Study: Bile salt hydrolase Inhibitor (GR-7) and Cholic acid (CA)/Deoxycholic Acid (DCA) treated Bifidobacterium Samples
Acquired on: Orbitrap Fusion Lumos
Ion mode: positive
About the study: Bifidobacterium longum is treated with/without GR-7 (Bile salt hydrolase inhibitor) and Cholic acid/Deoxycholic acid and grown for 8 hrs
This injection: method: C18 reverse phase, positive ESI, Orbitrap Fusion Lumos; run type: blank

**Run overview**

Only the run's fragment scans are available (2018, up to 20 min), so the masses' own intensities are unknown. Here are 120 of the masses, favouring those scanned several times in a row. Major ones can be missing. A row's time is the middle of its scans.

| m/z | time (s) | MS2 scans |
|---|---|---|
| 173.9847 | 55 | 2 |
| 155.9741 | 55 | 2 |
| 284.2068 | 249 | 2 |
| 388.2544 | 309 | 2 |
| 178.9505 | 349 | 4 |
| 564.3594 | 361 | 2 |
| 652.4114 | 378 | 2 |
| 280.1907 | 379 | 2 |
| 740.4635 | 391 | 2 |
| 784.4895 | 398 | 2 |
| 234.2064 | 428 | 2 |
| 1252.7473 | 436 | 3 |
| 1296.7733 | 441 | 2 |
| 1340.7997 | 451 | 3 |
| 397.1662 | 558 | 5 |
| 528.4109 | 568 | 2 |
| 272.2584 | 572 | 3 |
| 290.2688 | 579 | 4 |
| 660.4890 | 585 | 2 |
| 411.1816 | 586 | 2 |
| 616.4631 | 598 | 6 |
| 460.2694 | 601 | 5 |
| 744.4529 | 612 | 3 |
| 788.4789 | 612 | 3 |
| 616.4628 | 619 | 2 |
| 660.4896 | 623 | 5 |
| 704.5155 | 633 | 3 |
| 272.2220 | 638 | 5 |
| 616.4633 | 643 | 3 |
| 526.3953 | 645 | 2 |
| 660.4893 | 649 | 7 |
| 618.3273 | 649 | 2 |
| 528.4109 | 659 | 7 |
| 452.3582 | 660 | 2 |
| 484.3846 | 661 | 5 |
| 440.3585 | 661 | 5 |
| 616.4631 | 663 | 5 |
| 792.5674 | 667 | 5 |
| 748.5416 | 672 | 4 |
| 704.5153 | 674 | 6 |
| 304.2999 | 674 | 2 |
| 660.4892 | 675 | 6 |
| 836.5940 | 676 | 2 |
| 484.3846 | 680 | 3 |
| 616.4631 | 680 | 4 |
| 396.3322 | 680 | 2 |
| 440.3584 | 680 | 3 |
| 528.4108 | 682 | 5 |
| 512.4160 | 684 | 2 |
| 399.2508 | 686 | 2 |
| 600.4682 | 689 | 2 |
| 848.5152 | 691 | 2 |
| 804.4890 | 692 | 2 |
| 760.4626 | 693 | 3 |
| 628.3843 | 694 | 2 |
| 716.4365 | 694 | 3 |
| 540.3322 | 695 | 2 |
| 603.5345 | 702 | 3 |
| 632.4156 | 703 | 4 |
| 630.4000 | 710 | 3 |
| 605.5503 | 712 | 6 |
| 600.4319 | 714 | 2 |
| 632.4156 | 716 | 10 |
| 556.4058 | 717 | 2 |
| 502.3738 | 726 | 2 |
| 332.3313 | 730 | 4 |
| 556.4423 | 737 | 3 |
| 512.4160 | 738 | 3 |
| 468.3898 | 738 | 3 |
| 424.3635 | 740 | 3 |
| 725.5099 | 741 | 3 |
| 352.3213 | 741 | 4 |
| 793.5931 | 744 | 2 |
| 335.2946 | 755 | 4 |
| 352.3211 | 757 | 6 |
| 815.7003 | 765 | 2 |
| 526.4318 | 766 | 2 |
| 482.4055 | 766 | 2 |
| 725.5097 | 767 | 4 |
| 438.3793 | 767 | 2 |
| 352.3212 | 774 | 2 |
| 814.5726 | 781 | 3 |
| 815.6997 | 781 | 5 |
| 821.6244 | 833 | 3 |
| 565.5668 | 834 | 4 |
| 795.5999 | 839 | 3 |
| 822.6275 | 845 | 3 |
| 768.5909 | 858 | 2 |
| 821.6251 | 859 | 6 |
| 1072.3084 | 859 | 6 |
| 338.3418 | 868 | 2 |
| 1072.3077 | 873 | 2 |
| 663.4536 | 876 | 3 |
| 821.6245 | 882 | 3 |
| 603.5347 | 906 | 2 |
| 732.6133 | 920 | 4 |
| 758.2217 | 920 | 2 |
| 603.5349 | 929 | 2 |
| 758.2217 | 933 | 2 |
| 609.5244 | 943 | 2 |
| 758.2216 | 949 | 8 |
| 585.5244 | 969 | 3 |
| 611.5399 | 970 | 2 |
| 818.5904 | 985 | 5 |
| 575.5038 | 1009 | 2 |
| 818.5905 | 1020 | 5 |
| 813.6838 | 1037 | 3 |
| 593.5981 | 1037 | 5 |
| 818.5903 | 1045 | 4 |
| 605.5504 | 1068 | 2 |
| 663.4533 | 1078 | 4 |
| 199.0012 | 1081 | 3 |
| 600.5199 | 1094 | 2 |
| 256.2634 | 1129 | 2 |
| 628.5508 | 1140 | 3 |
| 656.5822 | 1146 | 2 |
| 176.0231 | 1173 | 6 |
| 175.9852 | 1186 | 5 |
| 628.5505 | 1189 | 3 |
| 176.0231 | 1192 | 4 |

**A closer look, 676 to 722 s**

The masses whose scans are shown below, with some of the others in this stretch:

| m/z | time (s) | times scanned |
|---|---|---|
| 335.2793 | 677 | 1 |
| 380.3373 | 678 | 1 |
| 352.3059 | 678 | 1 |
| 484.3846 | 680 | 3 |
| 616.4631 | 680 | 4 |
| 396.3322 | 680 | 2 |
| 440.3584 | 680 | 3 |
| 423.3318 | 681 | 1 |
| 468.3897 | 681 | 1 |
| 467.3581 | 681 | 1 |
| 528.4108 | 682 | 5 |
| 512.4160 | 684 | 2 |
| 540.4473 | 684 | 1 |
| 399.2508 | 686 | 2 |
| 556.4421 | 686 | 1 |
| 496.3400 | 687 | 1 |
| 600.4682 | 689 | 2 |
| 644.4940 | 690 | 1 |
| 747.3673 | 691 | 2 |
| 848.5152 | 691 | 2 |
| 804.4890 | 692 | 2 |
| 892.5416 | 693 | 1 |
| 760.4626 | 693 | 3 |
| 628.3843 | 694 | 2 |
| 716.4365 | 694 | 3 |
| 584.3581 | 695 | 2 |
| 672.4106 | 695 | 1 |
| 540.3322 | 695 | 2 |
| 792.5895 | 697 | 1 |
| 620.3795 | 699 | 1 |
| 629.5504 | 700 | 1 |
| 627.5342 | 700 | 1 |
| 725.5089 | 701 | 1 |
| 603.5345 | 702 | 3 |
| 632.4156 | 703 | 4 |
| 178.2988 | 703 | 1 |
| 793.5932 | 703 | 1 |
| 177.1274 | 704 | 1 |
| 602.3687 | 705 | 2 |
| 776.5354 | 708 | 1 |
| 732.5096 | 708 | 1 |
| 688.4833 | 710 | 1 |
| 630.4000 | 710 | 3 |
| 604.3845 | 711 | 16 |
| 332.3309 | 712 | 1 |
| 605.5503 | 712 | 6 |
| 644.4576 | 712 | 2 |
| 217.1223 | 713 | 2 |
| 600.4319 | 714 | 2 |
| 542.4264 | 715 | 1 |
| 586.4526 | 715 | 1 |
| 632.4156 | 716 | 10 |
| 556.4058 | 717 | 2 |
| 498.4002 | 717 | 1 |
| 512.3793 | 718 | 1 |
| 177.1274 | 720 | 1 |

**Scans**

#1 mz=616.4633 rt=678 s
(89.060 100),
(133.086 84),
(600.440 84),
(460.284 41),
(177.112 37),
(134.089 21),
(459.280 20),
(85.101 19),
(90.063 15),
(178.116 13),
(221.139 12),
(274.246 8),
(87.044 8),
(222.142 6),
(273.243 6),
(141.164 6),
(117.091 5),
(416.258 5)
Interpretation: C30H66NO11+; most likely C30H62O11 as [M+NH4]+. No structure assigned. Likely class: Organooxygen compounds.
Structure candidates for C30H62O11 [M+NH4]+, most likely first:
- CCCCCCCCCCOCCOCCOCCOCCOCCOCCOCCOCCOCCOCCO 0.46
- other 0.54
Peak formulas, by exact mass:
- m/z 85.101 C6H13+
- m/z 87.044 C4H7O2+
- m/z 89.060 C4H9O2+
- m/z 117.091 C6H13O2+
- m/z 133.086 C6H13O3+
- m/z 141.164 C10H21+
- m/z 177.112 C8H17O4+
- m/z 221.139 C10H21O5+
- m/z 273.243 C16H33O3+
- m/z 459.280 C20H43O11+

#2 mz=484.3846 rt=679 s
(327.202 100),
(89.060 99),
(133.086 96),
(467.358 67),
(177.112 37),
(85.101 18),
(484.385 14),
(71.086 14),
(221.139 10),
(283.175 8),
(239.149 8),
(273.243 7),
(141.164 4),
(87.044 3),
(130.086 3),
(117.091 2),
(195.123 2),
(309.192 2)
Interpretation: [M+NH4]+ of C24H50O8; a weak lead is CCCCCCCCCCOCCOCCOCCOCCOCCOCCOCCO or something close to it. Likely class: Organooxygen compounds.
Peak formulas, by exact mass:
- m/z 71.086 C5H11+
- m/z 85.101 C6H13+
- m/z 89.060 C4H9O2+
- m/z 133.086 C6H13O3+
- m/z 141.164 C10H21+
- m/z 177.112 C8H17O4+
- m/z 221.139 C10H21O5+
- m/z 239.149 C10H23O6+
- m/z 283.175 C12H27O7+
- m/z 327.202 C14H31O8+
- m/z 467.358 C24H51O8+
- m/z 484.385 C24H54NO8+ (precursor)

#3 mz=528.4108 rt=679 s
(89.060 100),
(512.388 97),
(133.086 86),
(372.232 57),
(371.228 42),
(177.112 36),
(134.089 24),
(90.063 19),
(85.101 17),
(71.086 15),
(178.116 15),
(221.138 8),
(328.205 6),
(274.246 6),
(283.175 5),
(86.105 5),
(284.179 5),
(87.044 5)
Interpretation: C26H58NO9+; most likely C26H54O9 as [M+NH4]+. No structure assigned. Likely class: Organooxygen compounds.
Structure candidates for C26H54O9 [M+NH4]+, most likely first:
- CCCCCCCCCCOCCOCCOCCOCCOCCOCCOCCOCCO 0.45
- CC(C)CCCCCCCOCCOCCOCCOCCOCCOCCOCCOCCO 0.05
- CCCCCCCCC(C)OCCOCCOCCOCCOCCOCCOCCOCCO (in silico) 0.03
- other 0.47
Peak formulas, by exact mass:
- m/z 71.086 C5H11+
- m/z 85.101 C6H13+
- m/z 87.044 C4H7O2+
- m/z 89.060 C4H9O2+
- m/z 133.086 C6H13O3+
- m/z 177.112 C8H17O4+
- m/z 221.138 C10H21O5+
- m/z 283.175 C12H27O7+
- m/z 371.228 C16H35O9+

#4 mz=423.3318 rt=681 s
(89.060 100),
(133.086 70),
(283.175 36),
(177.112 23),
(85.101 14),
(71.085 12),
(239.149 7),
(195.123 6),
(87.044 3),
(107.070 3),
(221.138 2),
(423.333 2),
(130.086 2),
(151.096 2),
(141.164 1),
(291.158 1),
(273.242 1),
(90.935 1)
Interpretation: [M+H]+ of C22H46O7; a weak lead is CCCCCCCCCCOCCOCCOCCOCCOCCOCCO or something close to it. Likely class: Organooxygen compounds.
Peak formulas, by exact mass:
- m/z 71.085 C5H11+
- m/z 85.101 C6H13+
- m/z 89.060 C4H9O2+
- m/z 133.086 C6H13O3+
- m/z 177.112 C8H17O4+
- m/z 195.123 C8H19O5+
- m/z 239.149 C10H23O6+
- m/z 283.175 C12H27O7+
- m/z 423.333 C22H47O7+ (precursor)

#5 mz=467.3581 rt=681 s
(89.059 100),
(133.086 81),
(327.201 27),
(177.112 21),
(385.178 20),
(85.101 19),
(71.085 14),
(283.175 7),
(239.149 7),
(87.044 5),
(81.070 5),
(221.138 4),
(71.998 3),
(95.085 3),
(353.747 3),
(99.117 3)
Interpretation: Comes out with scan 2, and the two masses fit one molecule, C24H50O8, as [M+NH4]+ there and [M+H]+ here. So this ion is probably C24H51O8+.
Structure candidates for C24H50O8 [M+H]+, most likely first:
- CCCCCCCCCCOCCOCCOCCOCCOCCOCCOCCO 0.47
- other 0.53
Peak formulas, by exact mass:
- m/z 71.085 C5H11+
- m/z 81.070 C6H9+
- m/z 85.101 C6H13+
- m/z 87.044 C4H7O2+
- m/z 89.059 C4H9O2+
- m/z 133.086 C6H13O3+
- m/z 177.112 C8H17O4+
- m/z 221.138 C10H21O5+
- m/z 239.149 C10H23O6+
- m/z 283.175 C12H27O7+
- m/z 327.201 C14H31O8+

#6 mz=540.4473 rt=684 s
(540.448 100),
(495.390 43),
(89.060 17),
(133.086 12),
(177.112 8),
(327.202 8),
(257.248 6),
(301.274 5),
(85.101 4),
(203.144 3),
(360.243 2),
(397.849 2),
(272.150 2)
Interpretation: [M+NH4]+ of C28H58O8; a weak lead is CCCCCCCCCCCCCCOCCOCCOCCOCCOCCOCCOCCO or something close to it. Likely class: Organooxygen compounds.
Peak formulas, by exact mass:
- m/z 85.101 C6H13+
- m/z 257.248 C16H33O2+
- m/z 327.202 C14H31O8+
- m/z 495.390 C26H55O8+
- m/z 540.448 C28H62NO8+ (precursor)

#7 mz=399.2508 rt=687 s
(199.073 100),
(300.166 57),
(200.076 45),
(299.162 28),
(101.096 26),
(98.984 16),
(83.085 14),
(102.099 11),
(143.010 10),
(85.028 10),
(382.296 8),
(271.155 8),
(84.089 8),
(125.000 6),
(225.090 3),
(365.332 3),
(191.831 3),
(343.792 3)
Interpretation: Likely Tri(butoxyethyl)phosphate, CCCCOCCOP(=O)(OCCOCCCC)OCCOCCCC (C18H39O7P, [M+H]+). Likely class: Organic phosphoric acids and derivatives.
Structure candidates for C18H39O7P [M+H]+, most likely first:
- Tri(butoxyethyl)phosphate, CCCCOCCOP(=O)(OCCOCCCC)OCCOCCCC 0.87
- tris[2-(2-methylpropoxy)ethyl] phosphate, CC(C)COCCOP(=O)(OCCOCC(C)C)OCCOCC(C)C 0.03
- other 0.10
Peak formulas, by exact mass:
- m/z 83.085 C6H11+
- m/z 85.028 C4H5O2+
- m/z 98.984 H4O4P+
- m/z 101.096 C6H13O+ (piece *CCOCCCC)
- m/z 125.000 C2H6O4P+
- m/z 143.010 C2H8O5P+
- m/z 199.073 C6H16O5P+
- m/z 299.162 C12H28O6P+ (piece *OP(=O)(OCCOCCCC)OCCOCCCC)

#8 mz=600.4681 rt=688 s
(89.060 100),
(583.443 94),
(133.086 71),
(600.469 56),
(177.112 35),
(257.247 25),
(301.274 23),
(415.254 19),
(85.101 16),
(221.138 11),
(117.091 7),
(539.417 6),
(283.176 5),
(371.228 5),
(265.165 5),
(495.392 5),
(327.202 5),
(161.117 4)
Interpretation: C30H62O10, [M+NH4]+: Polidocanol or an isomer (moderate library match). CCCCCCCCCCCCOCCOCCOCCOCCOCCOCCOCCOCCOCCO Branching and double-bond position are not determined by this spectrum. Class: Organic oxygen compounds > Organooxygen compounds.
Peak formulas, by exact mass:
- m/z 85.101 C6H13+
- m/z 89.060 C4H9O2+
- m/z 117.091 C6H13O2+
- m/z 133.086 C6H13O3+
- m/z 161.117 C8H17O3+
- m/z 177.112 C8H17O4+
- m/z 221.138 C10H21O5+
- m/z 257.247 C16H33O2+
- m/z 265.165 C12H25O6+
- m/z 283.176 C12H27O7+
- m/z 301.274 C18H37O3+
- m/z 327.202 C14H31O8+
- m/z 371.228 C16H35O9+
- m/z 415.254 C18H39O10+
- m/z 583.443 C30H63O10+
- m/z 600.469 C30H66NO10+ (precursor)

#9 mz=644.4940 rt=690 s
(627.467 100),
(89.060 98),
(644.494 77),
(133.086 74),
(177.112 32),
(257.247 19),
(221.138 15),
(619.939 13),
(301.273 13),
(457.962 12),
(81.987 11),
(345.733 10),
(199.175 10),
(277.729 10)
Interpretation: C32H70NO11+; most likely C32H66O11 as [M+NH4]+. No structure assigned. Likely class: Organooxygen compounds.
Structure candidates for C32H66O11 [M+NH4]+, most likely first:
- CCCCCCCCCCCCOCCOCCOCCOCCOCCOCCOCCOCCOCCOCCO 0.51
- other 0.49
Peak formulas, by exact mass:
- m/z 89.060 C4H9O2+
- m/z 133.086 C6H13O3+
- m/z 177.112 C8H17O4+
- m/z 221.138 C10H21O5+
- m/z 257.247 C16H33O2+
- m/z 301.273 C18H37O3+
- m/z 627.467 C32H67O11+
- m/z 644.494 C32H70NO11+ (precursor)

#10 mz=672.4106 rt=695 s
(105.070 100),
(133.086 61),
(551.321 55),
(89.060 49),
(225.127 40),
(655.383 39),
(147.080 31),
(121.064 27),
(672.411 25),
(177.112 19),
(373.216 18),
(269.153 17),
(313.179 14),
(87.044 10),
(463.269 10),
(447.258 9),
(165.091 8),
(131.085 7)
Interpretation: C38H58NO9+ fits the precursor's mass; [M+NH4]+ of C38H54O9. Structure not assigned.
Peak formulas, by exact mass:
- m/z 87.044 C4H7O2+
- m/z 105.070 C8H9+
- m/z 121.064 C8H9O+
- m/z 131.085 C10H11+
- m/z 147.080 C10H11O+
- m/z 165.091 C10H13O2+
- m/z 225.127 C16H17O+
- m/z 269.153 C18H21O2+
- m/z 313.179 C20H25O3+
- m/z 447.258 C22H39O9+
- m/z 463.269 C26H39O7+
- m/z 551.321 C30H47O9+
- m/z 655.383 C38H55O9+
- m/z 672.411 C38H58NO9+ (precursor)

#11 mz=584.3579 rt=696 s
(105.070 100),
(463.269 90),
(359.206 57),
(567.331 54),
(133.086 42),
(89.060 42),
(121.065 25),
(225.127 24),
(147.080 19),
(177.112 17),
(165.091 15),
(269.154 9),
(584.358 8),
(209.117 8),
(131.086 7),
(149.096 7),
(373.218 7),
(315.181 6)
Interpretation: C34H50NO7+; most likely C34H46O7 as [M+NH4]+. No structure assigned. Likely class: Benzene and substituted derivatives.
Peak formulas, by exact mass:
- m/z 105.070 C8H9+
- m/z 121.065 C8H9O+
- m/z 131.086 C10H11+
- m/z 147.080 C10H11O+
- m/z 149.096 C10H13O+
- m/z 165.091 C10H13O2+
- m/z 209.117 C12H17O3+
- m/z 225.127 C16H17O+
- m/z 269.154 C18H21O2+
- m/z 315.181 C16H27O6+
- m/z 359.206 C18H31O7+
- m/z 463.269 C26H39O7+
- m/z 567.331 C34H47O7+
- m/z 584.358 C34H50NO7+ (precursor)

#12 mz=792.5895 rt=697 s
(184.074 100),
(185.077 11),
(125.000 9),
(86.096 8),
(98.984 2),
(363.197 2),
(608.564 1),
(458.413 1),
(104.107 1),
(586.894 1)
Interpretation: Level 3: PC O-38:6 | C46H82NO7P | [M+H]+.
Peak formulas, by exact mass:
- m/z 86.096 C5H12N+
- m/z 125.000 C2H6O4P+
- m/z 184.074 C5H15NO4P+

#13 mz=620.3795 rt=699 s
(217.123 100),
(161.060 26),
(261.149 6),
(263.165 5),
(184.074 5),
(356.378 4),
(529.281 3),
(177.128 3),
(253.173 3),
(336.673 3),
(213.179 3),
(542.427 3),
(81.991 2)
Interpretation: C34H54NO9+; most likely C34H50O9 as [M+NH4]+. No structure assigned.
Structure candidates for C34H50O9 [M+NH4]+, most likely first:
- Cc1cc(CCC(=O)OCCOCCOCCOC(=O)CC(O)c2cc(C)c(O)c(C(C)(C)C)c2)cc(C(C)(C)C)c1O (in silico) 0.11
- Cc1cc(CCC(=O)OCCOCCOCCOC(=O)CCc2cc(CO)c(O)c(C(C)(C)C)c2)cc(C(C)(C)C)c1O (in silico) 0.07
- other 0.82
Peak formulas, by exact mass:
- m/z 161.060 C10H9O2+
- m/z 217.123 C14H17O2+
- m/z 261.149 C16H21O3+
- m/z 263.165 C16H23O3+

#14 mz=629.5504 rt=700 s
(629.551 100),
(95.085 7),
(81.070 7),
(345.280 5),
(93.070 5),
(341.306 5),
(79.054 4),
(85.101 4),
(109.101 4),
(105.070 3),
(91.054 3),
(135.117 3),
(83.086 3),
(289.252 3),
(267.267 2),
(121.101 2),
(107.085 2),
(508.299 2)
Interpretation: Ion formula probably C41H73O4+. Likely class: Glycerolipids.
Peak formulas, by exact mass:
- m/z 79.054 C6H7+
- m/z 81.070 C6H9+
- m/z 83.086 C6H11+
- m/z 85.101 C6H13+
- m/z 91.054 C7H7+
- m/z 93.070 C7H9+
- m/z 95.085 C7H11+
- m/z 105.070 C8H9+
- m/z 107.085 C8H11+
- m/z 109.101 C8H13+
- m/z 121.101 C9H13+
- m/z 135.117 C10H15+
- m/z 267.267 C18H35O+
- m/z 289.252 C20H33O+
- m/z 341.306 C21H41O3+
- m/z 629.551 C41H73O4+ (precursor)

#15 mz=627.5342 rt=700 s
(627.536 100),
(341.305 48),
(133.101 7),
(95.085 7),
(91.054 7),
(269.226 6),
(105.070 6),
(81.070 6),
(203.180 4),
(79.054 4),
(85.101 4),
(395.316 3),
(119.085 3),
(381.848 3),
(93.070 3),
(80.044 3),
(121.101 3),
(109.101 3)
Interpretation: Ion formula probably C41H71O4+.
Peak formulas, by exact mass:
- m/z 79.054 C6H7+
- m/z 81.070 C6H9+
- m/z 85.101 C6H13+
- m/z 91.054 C7H7+
- m/z 93.070 C7H9+
- m/z 95.085 C7H11+
- m/z 105.070 C8H9+
- m/z 109.101 C8H13+
- m/z 119.085 C9H11+
- m/z 121.101 C9H13+
- m/z 133.101 C10H13+
- m/z 203.180 C15H23+
- m/z 269.226 C20H29+
- m/z 341.305 C21H41O3+
- m/z 395.316 C24H43O4+
- m/z 627.536 C41H71O4+ (precursor)

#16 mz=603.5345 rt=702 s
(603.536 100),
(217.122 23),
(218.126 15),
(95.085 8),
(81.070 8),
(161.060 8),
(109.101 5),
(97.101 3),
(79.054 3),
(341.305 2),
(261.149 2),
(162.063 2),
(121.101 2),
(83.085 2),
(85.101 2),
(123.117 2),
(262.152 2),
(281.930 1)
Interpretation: C39H71O4+; most likely C39H72O5 as [M+H-H2O]+. No structure assigned. Likely class: Glycerolipids.
Peak formulas, by exact mass:
- m/z 79.054 C6H7+
- m/z 81.070 C6H9+
- m/z 83.085 C6H11+
- m/z 85.101 C6H13+
- m/z 95.085 C7H11+
- m/z 97.101 C7H13+
- m/z 109.101 C8H13+
- m/z 121.101 C9H13+
- m/z 123.117 C9H15+
- m/z 161.060 C10H9O2+
- m/z 217.122 C14H17O2+
- m/z 261.149 C16H21O3+
- m/z 341.305 C21H41O3+
- m/z 603.536 C39H71O4+ (precursor)

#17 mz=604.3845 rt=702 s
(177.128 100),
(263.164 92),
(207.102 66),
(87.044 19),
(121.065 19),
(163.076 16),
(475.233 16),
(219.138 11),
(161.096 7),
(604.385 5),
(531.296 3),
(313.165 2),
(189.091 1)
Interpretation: Cc1cc(CCC(=O)OCCOCCOCCOC(=O)CCc2cc(C)c(O)c(C(C)(C)C)c2)cc(C(C)(C)C)c1O or a close isomer (C34H50O8, [M+NH4]+). Likely class: Benzene and substituted derivatives.
Structure candidates for C34H50O8 [M+NH4]+, most likely first:
- Cc1cc(CCC(=O)OCCOCCOCCOC(=O)CCc2cc(C)c(O)c(C(C)(C)C)c2)cc(C(C)(C)C)c1O 0.45
- other 0.55
Peak formulas, by exact mass:
- m/z 87.044 C4H7O2+
- m/z 121.065 C8H9O+
- m/z 161.096 C11H13O+
- m/z 163.076 C10H11O2+
- m/z 177.128 C12H17O+
- m/z 207.102 C12H15O3+
- m/z 219.138 C14H19O2+
- m/z 263.164 C16H23O3+
- m/z 475.233 C26H35O8+
- m/z 604.385 C34H54NO8+ (precursor)

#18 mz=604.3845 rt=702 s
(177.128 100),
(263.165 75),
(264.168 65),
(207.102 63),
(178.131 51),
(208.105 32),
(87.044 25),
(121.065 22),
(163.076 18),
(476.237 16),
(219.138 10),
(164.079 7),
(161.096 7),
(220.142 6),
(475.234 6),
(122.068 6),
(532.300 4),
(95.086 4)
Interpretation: Cc1cc(CCC(=O)OCCOCCOCCOC(=O)CCc2cc(C)c(O)c(C(C)(C)C)c2)cc(C(C)(C)C)c1O or a close isomer (C34H50O8, [M+NH4]+). Likely class: Benzene and substituted derivatives.
Structure candidates for C34H50O8 [M+NH4]+, most likely first:
- Cc1cc(CCC(=O)OCCOCCOCCOC(=O)CCc2cc(C)c(O)c(C(C)(C)C)c2)cc(C(C)(C)C)c1O 0.45
- other 0.55
Peak formulas, by exact mass:
- m/z 87.044 C4H7O2+
- m/z 121.065 C8H9O+
- m/z 161.096 C11H13O+
- m/z 163.076 C10H11O2+
- m/z 177.128 C12H17O+
- m/z 207.102 C12H15O3+
- m/z 219.138 C14H19O2+
- m/z 263.165 C16H23O3+

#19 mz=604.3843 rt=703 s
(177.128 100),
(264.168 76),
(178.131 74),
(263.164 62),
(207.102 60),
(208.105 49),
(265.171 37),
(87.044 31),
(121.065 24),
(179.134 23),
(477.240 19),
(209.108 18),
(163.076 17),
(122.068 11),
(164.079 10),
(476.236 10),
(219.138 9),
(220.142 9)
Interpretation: Ion formula probably C34H54NO8+. The call may need more than this one scan.

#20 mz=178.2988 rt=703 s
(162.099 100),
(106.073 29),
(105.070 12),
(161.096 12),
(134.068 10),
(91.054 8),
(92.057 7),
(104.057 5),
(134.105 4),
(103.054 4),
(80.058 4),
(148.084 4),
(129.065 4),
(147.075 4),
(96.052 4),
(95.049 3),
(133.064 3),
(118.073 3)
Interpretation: No confident match or formula.

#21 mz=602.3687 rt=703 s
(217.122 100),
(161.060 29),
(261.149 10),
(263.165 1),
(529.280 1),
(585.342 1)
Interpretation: Ion formula probably C34H52NO8+.
Peak formulas, by exact mass:
- m/z 161.060 C10H9O2+
- m/z 217.122 C14H17O2+
- m/z 261.149 C16H21O3+

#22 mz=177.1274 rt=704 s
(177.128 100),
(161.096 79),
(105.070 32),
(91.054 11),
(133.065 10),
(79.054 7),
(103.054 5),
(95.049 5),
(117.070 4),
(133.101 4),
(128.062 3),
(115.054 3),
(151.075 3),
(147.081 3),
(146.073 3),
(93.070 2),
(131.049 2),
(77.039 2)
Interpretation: The ion is C12H17O+.
Peak formulas, by exact mass:
- m/z 79.054 C6H7+
- m/z 91.054 C7H7+
- m/z 95.049 C6H7O+
- m/z 103.054 C8H7+
- m/z 105.070 C8H9+
- m/z 117.070 C9H9+
- m/z 133.065 C9H9O+
- m/z 133.101 C10H13+
- m/z 161.096 C11H13O+
- m/z 177.128 C12H17O+ (precursor)

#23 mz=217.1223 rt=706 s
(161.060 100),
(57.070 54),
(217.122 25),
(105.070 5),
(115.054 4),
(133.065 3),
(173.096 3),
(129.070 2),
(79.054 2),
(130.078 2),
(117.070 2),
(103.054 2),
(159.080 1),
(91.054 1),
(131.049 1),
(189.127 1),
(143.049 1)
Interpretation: The ion is C14H17O2+.
Peak formulas, by exact mass:
- m/z 57.070 C4H9+
- m/z 105.070 C8H9+
- m/z 115.054 C9H7+
- m/z 161.060 C10H9O2+
- m/z 217.122 C14H17O2+ (precursor)

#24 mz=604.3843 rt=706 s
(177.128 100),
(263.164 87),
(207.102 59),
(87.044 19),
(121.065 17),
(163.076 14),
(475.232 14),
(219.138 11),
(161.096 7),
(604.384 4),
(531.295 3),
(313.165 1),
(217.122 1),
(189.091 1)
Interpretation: Cc1cc(CCC(=O)OCCOCCOCCOC(=O)CCc2cc(C)c(O)c(C(C)(C)C)c2)cc(C(C)(C)C)c1O or a close isomer (C34H50O8, [M+NH4]+). Likely class: Benzene and substituted derivatives.
Structure candidates for C34H50O8 [M+NH4]+, most likely first:
- Cc1cc(CCC(=O)OCCOCCOCCOC(=O)CCc2cc(C)c(O)c(C(C)(C)C)c2)cc(C(C)(C)C)c1O 0.45
- other 0.55
Peak formulas, by exact mass:
- m/z 87.044 C4H7O2+
- m/z 121.065 C8H9O+
- m/z 161.096 C11H13O+
- m/z 163.076 C10H11O2+
- m/z 177.128 C12H17O+
- m/z 207.102 C12H15O3+
- m/z 219.138 C14H19O2+
- m/z 263.164 C16H23O3+
- m/z 475.232 C26H35O8+
- m/z 604.384 C34H54NO8+ (precursor)

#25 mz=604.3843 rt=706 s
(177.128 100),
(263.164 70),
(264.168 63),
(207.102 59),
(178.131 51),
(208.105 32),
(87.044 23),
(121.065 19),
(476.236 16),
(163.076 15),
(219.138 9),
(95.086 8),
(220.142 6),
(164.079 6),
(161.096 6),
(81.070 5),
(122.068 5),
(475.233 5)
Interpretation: Cc1cc(CCC(=O)OCCOCCOCCOC(=O)CCc2cc(C)c(O)c(C(C)(C)C)c2)cc(C(C)(C)C)c1O or a close isomer (C34H50O8, [M+NH4]+). Likely class: Benzene and substituted derivatives.
Structure candidates for C34H50O8 [M+NH4]+, most likely first:
- Cc1cc(CCC(=O)OCCOCCOCCOC(=O)CCc2cc(C)c(O)c(C(C)(C)C)c2)cc(C(C)(C)C)c1O 0.44
- other 0.56
Peak formulas, by exact mass:
- m/z 81.070 C6H9+
- m/z 87.044 C4H7O2+
- m/z 95.086 C7H11+
- m/z 121.065 C8H9O+
- m/z 161.096 C11H13O+
- m/z 163.076 C10H11O2+
- m/z 177.128 C12H17O+
- m/z 207.102 C12H15O3+
- m/z 219.138 C14H19O2+
- m/z 263.164 C16H23O3+
- m/z 475.233 C26H35O8+

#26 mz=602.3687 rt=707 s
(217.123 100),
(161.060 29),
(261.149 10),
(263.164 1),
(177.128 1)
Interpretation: Ion formula probably C34H52NO8+.
Peak formulas, by exact mass:
- m/z 161.060 C10H9O2+
- m/z 217.123 C14H17O2+
- m/z 261.149 C16H21O3+

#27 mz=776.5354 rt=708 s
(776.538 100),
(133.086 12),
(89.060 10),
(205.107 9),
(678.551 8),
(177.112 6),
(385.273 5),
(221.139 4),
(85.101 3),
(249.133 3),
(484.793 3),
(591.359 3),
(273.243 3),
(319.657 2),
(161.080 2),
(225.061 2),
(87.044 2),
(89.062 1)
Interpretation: By mass alone: 133.086 C6H13O3+, 89.060 C4H9O2+, 87.044 C4H7O2+, 85.101 C6H13+.

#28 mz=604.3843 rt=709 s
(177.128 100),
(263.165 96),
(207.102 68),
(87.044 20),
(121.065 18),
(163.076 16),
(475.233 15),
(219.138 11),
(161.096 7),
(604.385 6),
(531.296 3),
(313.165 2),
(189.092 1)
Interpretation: Cc1cc(CCC(=O)OCCOCCOCCOC(=O)CCc2cc(C)c(O)c(C(C)(C)C)c2)cc(C(C)(C)C)c1O or a close isomer (C34H50O8, [M+NH4]+). Likely class: Benzene and substituted derivatives.
Structure candidates for C34H50O8 [M+NH4]+, most likely first:
- Cc1cc(CCC(=O)OCCOCCOCCOC(=O)CCc2cc(C)c(O)c(C(C)(C)C)c2)cc(C(C)(C)C)c1O 0.45
- other 0.55
Peak formulas, by exact mass:
- m/z 87.044 C4H7O2+
- m/z 121.065 C8H9O+
- m/z 161.096 C11H13O+
- m/z 163.076 C10H11O2+
- m/z 177.128 C12H17O+
- m/z 207.102 C12H15O3+
- m/z 219.138 C14H19O2+
- m/z 263.165 C16H23O3+
- m/z 475.233 C26H35O8+
- m/z 604.385 C34H54NO8+ (precursor)

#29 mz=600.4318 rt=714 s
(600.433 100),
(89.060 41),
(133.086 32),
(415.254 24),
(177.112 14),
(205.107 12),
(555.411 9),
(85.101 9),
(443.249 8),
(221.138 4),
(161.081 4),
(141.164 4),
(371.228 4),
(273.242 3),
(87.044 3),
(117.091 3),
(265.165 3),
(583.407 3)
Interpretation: C29H62NO11+; most likely C29H58O11 as [M+NH4]+. No structure assigned.
Structure candidates for C29H58O11 [M+NH4]+, most likely first:
- CCCCCCCCCCCOCCOCCOCCOCCOCCOCCOCCOCCOCC(=O)O (in silico) 0.15
- CCCCCCCCCCC(=O)OCCOCCOCCOCCOCCOCCOCCOCCOCCO (in silico) 0.04
- other 0.81
Peak formulas, by exact mass:
- m/z 85.101 C6H13+
- m/z 87.044 C4H7O2+
- m/z 89.060 C4H9O2+
- m/z 117.091 C6H13O2+
- m/z 133.086 C6H13O3+
- m/z 141.164 C10H21+
- m/z 161.081 C7H13O4+
- m/z 177.112 C8H17O4+
- m/z 205.107 C9H17O5+
- m/z 221.138 C10H21O5+
- m/z 265.165 C12H25O6+
- m/z 273.242 C16H33O3+
- m/z 371.228 C16H35O9+
- m/z 415.254 C18H39O10+
- m/z 443.249 C19H39O11+
- m/z 555.411 C28H59O10+
- m/z 600.433 C29H62NO11+ (precursor)

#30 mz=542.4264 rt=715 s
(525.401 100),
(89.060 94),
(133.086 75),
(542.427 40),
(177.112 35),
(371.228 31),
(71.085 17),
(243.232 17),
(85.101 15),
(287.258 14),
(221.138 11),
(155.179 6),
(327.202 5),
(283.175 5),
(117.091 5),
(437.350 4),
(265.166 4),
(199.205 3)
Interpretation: C27H60NO9+; most likely C27H56O9 as [M+NH4]+. No structure assigned. Likely class: Organooxygen compounds.
Structure candidates for C27H56O9 [M+NH4]+, most likely first:
- CCCCCCCCCCCOCCOCCOCCOCCOCCOCCOCCOCCO 0.50
- other 0.50
Peak formulas, by exact mass:
- m/z 71.085 C5H11+
- m/z 85.101 C6H13+
- m/z 89.060 C4H9O2+
- m/z 117.091 C6H13O2+
- m/z 133.086 C6H13O3+
- m/z 155.179 C11H23+
- m/z 177.112 C8H17O4+
- m/z 221.138 C10H21O5+
- m/z 243.232 C15H31O2+
- m/z 283.175 C12H27O7+
- m/z 287.258 C17H35O3+
- m/z 327.202 C14H31O8+
- m/z 371.228 C16H35O9+
- m/z 525.401 C27H57O9+
- m/z 542.427 C27H60NO9+ (precursor)

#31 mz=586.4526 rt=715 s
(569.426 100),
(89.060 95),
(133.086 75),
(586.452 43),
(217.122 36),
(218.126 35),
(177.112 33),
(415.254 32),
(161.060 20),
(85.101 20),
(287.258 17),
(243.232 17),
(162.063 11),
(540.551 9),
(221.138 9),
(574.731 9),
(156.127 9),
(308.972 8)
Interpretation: C29H64NO10+; most likely C29H60O10 as [M+NH4]+. No structure assigned. Likely class: Organooxygen compounds.
Structure candidates for C29H60O10 [M+NH4]+, most likely first:
- CCCCCCCCCCCOCCOCCOCCOCCOCCOCCOCCOCCOCCO 0.49
- other 0.51
Peak formulas, by exact mass:
- m/z 85.101 C6H13+
- m/z 89.060 C4H9O2+
- m/z 133.086 C6H13O3+
- m/z 161.060 C10H9O2+
- m/z 177.112 C8H17O4+
- m/z 217.122 C14H17O2+
- m/z 221.138 C10H21O5+
- m/z 243.232 C15H31O2+
- m/z 287.258 C17H35O3+
- m/z 415.254 C18H39O10+
- m/z 569.426 C29H61O10+
- m/z 586.452 C29H64NO10+ (precursor)

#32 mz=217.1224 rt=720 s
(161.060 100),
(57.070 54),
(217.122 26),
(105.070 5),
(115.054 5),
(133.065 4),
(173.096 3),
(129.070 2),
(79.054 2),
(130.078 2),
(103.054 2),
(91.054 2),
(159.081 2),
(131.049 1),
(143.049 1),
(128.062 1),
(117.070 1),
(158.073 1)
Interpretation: The ion is C14H17O2+.
Peak formulas, by exact mass:
- m/z 57.070 C4H9+
- m/z 105.070 C8H9+
- m/z 115.054 C9H7+
- m/z 161.060 C10H9O2+
- m/z 217.122 C14H17O2+ (precursor)

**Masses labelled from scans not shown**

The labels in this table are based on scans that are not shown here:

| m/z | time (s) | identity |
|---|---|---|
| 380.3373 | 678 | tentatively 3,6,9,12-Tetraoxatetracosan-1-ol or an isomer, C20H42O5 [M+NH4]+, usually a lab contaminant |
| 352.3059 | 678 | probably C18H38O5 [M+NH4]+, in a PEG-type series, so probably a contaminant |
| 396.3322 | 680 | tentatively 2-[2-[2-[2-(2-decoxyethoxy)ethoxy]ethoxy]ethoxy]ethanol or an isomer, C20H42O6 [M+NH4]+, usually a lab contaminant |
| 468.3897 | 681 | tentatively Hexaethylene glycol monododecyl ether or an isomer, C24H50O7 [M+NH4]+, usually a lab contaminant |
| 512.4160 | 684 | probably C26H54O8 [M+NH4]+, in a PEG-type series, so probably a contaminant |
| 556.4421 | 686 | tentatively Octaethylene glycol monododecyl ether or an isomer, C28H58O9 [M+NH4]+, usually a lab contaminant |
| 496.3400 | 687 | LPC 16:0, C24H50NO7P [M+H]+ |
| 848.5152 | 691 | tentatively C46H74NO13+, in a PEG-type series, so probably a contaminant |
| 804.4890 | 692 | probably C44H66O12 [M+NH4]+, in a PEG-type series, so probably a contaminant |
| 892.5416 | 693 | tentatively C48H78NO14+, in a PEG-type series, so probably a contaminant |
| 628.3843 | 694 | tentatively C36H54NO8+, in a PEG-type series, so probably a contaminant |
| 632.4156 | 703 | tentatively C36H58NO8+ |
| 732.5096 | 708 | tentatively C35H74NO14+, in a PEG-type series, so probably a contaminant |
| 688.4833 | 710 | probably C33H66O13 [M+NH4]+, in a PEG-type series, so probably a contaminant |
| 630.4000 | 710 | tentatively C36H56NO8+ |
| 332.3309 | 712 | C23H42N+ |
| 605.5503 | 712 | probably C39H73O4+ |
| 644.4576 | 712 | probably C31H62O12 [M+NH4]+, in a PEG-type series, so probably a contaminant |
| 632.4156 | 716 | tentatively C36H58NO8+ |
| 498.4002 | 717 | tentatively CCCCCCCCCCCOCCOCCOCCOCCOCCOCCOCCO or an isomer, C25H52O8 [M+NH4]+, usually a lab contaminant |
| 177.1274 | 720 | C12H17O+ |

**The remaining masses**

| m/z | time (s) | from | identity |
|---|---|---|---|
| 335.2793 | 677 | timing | probably [M+H]+ of the molecule that gives 352.3059 (C18H38O5), in a PEG-type series, so probably a contaminant |
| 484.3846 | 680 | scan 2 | tentatively CCCCCCCCCCOCCOCCOCCOCCOCCOCCOCCO or an isomer, C24H50O8 [M+NH4]+, usually a lab contaminant |
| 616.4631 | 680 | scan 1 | probably C30H62O11 [M+NH4]+, in a PEG-type series, so probably a contaminant |
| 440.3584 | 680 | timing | probably [M+NH4]+ of the molecule that gives 423.3318 (tentatively CCCCCCCCCCOCCOCCOCCOCCOCCOCCO or an isomer), usually a lab contaminant |
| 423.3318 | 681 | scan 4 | tentatively CCCCCCCCCCOCCOCCOCCOCCOCCOCCO or an isomer, C22H46O7 [M+H]+, usually a lab contaminant |
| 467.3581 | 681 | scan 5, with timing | probably [M+H]+ of the molecule that gives 484.3846 (tentatively CCCCCCCCCCOCCOCCOCCOCCOCCOCCOCCO or an isomer), usually a lab contaminant |
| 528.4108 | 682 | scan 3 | probably C26H54O9 [M+NH4]+, in a PEG-type series, so probably a contaminant |
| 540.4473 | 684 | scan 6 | tentatively CCCCCCCCCCCCCCOCCOCCOCCOCCOCCOCCOCCO or an isomer, C28H58O8 [M+NH4]+, usually a lab contaminant |
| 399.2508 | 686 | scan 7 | likely Tri(butoxyethyl)phosphate, C18H39O7P [M+H]+, usually a lab contaminant |
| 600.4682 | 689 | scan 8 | tentatively Polidocanol or an isomer, C30H62O10 [M+NH4]+, usually a lab contaminant |
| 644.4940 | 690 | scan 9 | probably C32H66O11 [M+NH4]+, in a PEG-type series, so probably a contaminant |
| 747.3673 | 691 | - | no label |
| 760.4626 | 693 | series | likely a PEG-type polymer or detergent, one of a series 44.026 Da apart in neutral mass |
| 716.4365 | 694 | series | likely a PEG-type polymer or detergent, one of a series 44.026 Da apart in neutral mass |
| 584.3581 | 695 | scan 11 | probably C34H46O7 [M+NH4]+, in a PEG-type series, so probably a contaminant |
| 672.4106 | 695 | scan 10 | probably C38H54O9 [M+NH4]+, in a PEG-type series, so probably a contaminant |
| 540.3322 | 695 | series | likely a PEG-type polymer or detergent, one of a series 44.026 Da apart in neutral mass |
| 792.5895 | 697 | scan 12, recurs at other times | PC O-38:6, C46H82NO7P [M+H]+ (perhaps background, or a peak's tail) |
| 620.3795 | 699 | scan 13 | probably C34H50O9 [M+NH4]+ |
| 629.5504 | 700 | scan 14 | tentatively C41H73O4+ |
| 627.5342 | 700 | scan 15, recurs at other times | tentatively C41H71O4+ (perhaps background, or a peak's tail) |
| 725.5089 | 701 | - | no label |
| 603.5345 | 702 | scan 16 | probably C39H72O5 [M+H-H2O]+ |
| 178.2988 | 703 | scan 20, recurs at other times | no label (perhaps background, or a peak's tail) |
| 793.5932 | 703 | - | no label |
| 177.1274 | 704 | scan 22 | C12H17O+ |
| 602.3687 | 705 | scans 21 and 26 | tentatively C34H52NO8+ |
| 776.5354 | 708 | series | likely a PEG-type polymer or detergent, one of a series 44.026 Da apart in neutral mass |
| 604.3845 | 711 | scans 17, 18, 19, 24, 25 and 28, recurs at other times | Cc1cc(CCC(=O)OCCOCCOCCOC(=O)CCc2cc(C)c(O)c(C(C)(C)C)c2)cc(C(C)(C)C)c1O or an isomer, C34H50O8 [M+NH4]+, usually a lab contaminant (perhaps background, or a peak's tail) |
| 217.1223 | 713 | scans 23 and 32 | C14H17O2+ |
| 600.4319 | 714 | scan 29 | probably C29H58O11 [M+NH4]+, in a PEG-type series, so probably a contaminant |
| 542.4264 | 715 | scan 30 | probably C27H56O9 [M+NH4]+ |
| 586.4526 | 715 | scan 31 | probably C29H60O10 [M+NH4]+ |
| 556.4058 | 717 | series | likely a PEG-type polymer or detergent, one of a series 44.026 Da apart in neutral mass |
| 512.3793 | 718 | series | likely a PEG-type polymer or detergent, one of a series 44.026 Da apart in neutral mass |

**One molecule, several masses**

- At 678 s, 2 masses probably come from one molecule, C18H38O5, in a PEG-type series, so probably a contaminant: 352.3059 [M+NH4]+ and 335.2793 [M+H]+.
- At 680 s, 2 masses probably come from one molecule, tentatively CCCCCCCCCCOCCOCCOCCOCCOCCOCCOCCO or an isomer (C24H50O8), usually a lab contaminant: 484.3846 [M+NH4]+ and 467.3581 [M+H]+.
- At 681 s, 2 masses probably come from one molecule, tentatively CCCCCCCCCCOCCOCCOCCOCCOCCOCCO or an isomer (C22H46O7), usually a lab contaminant: 423.3318 [M+H]+ and 440.3584 [M+NH4]+.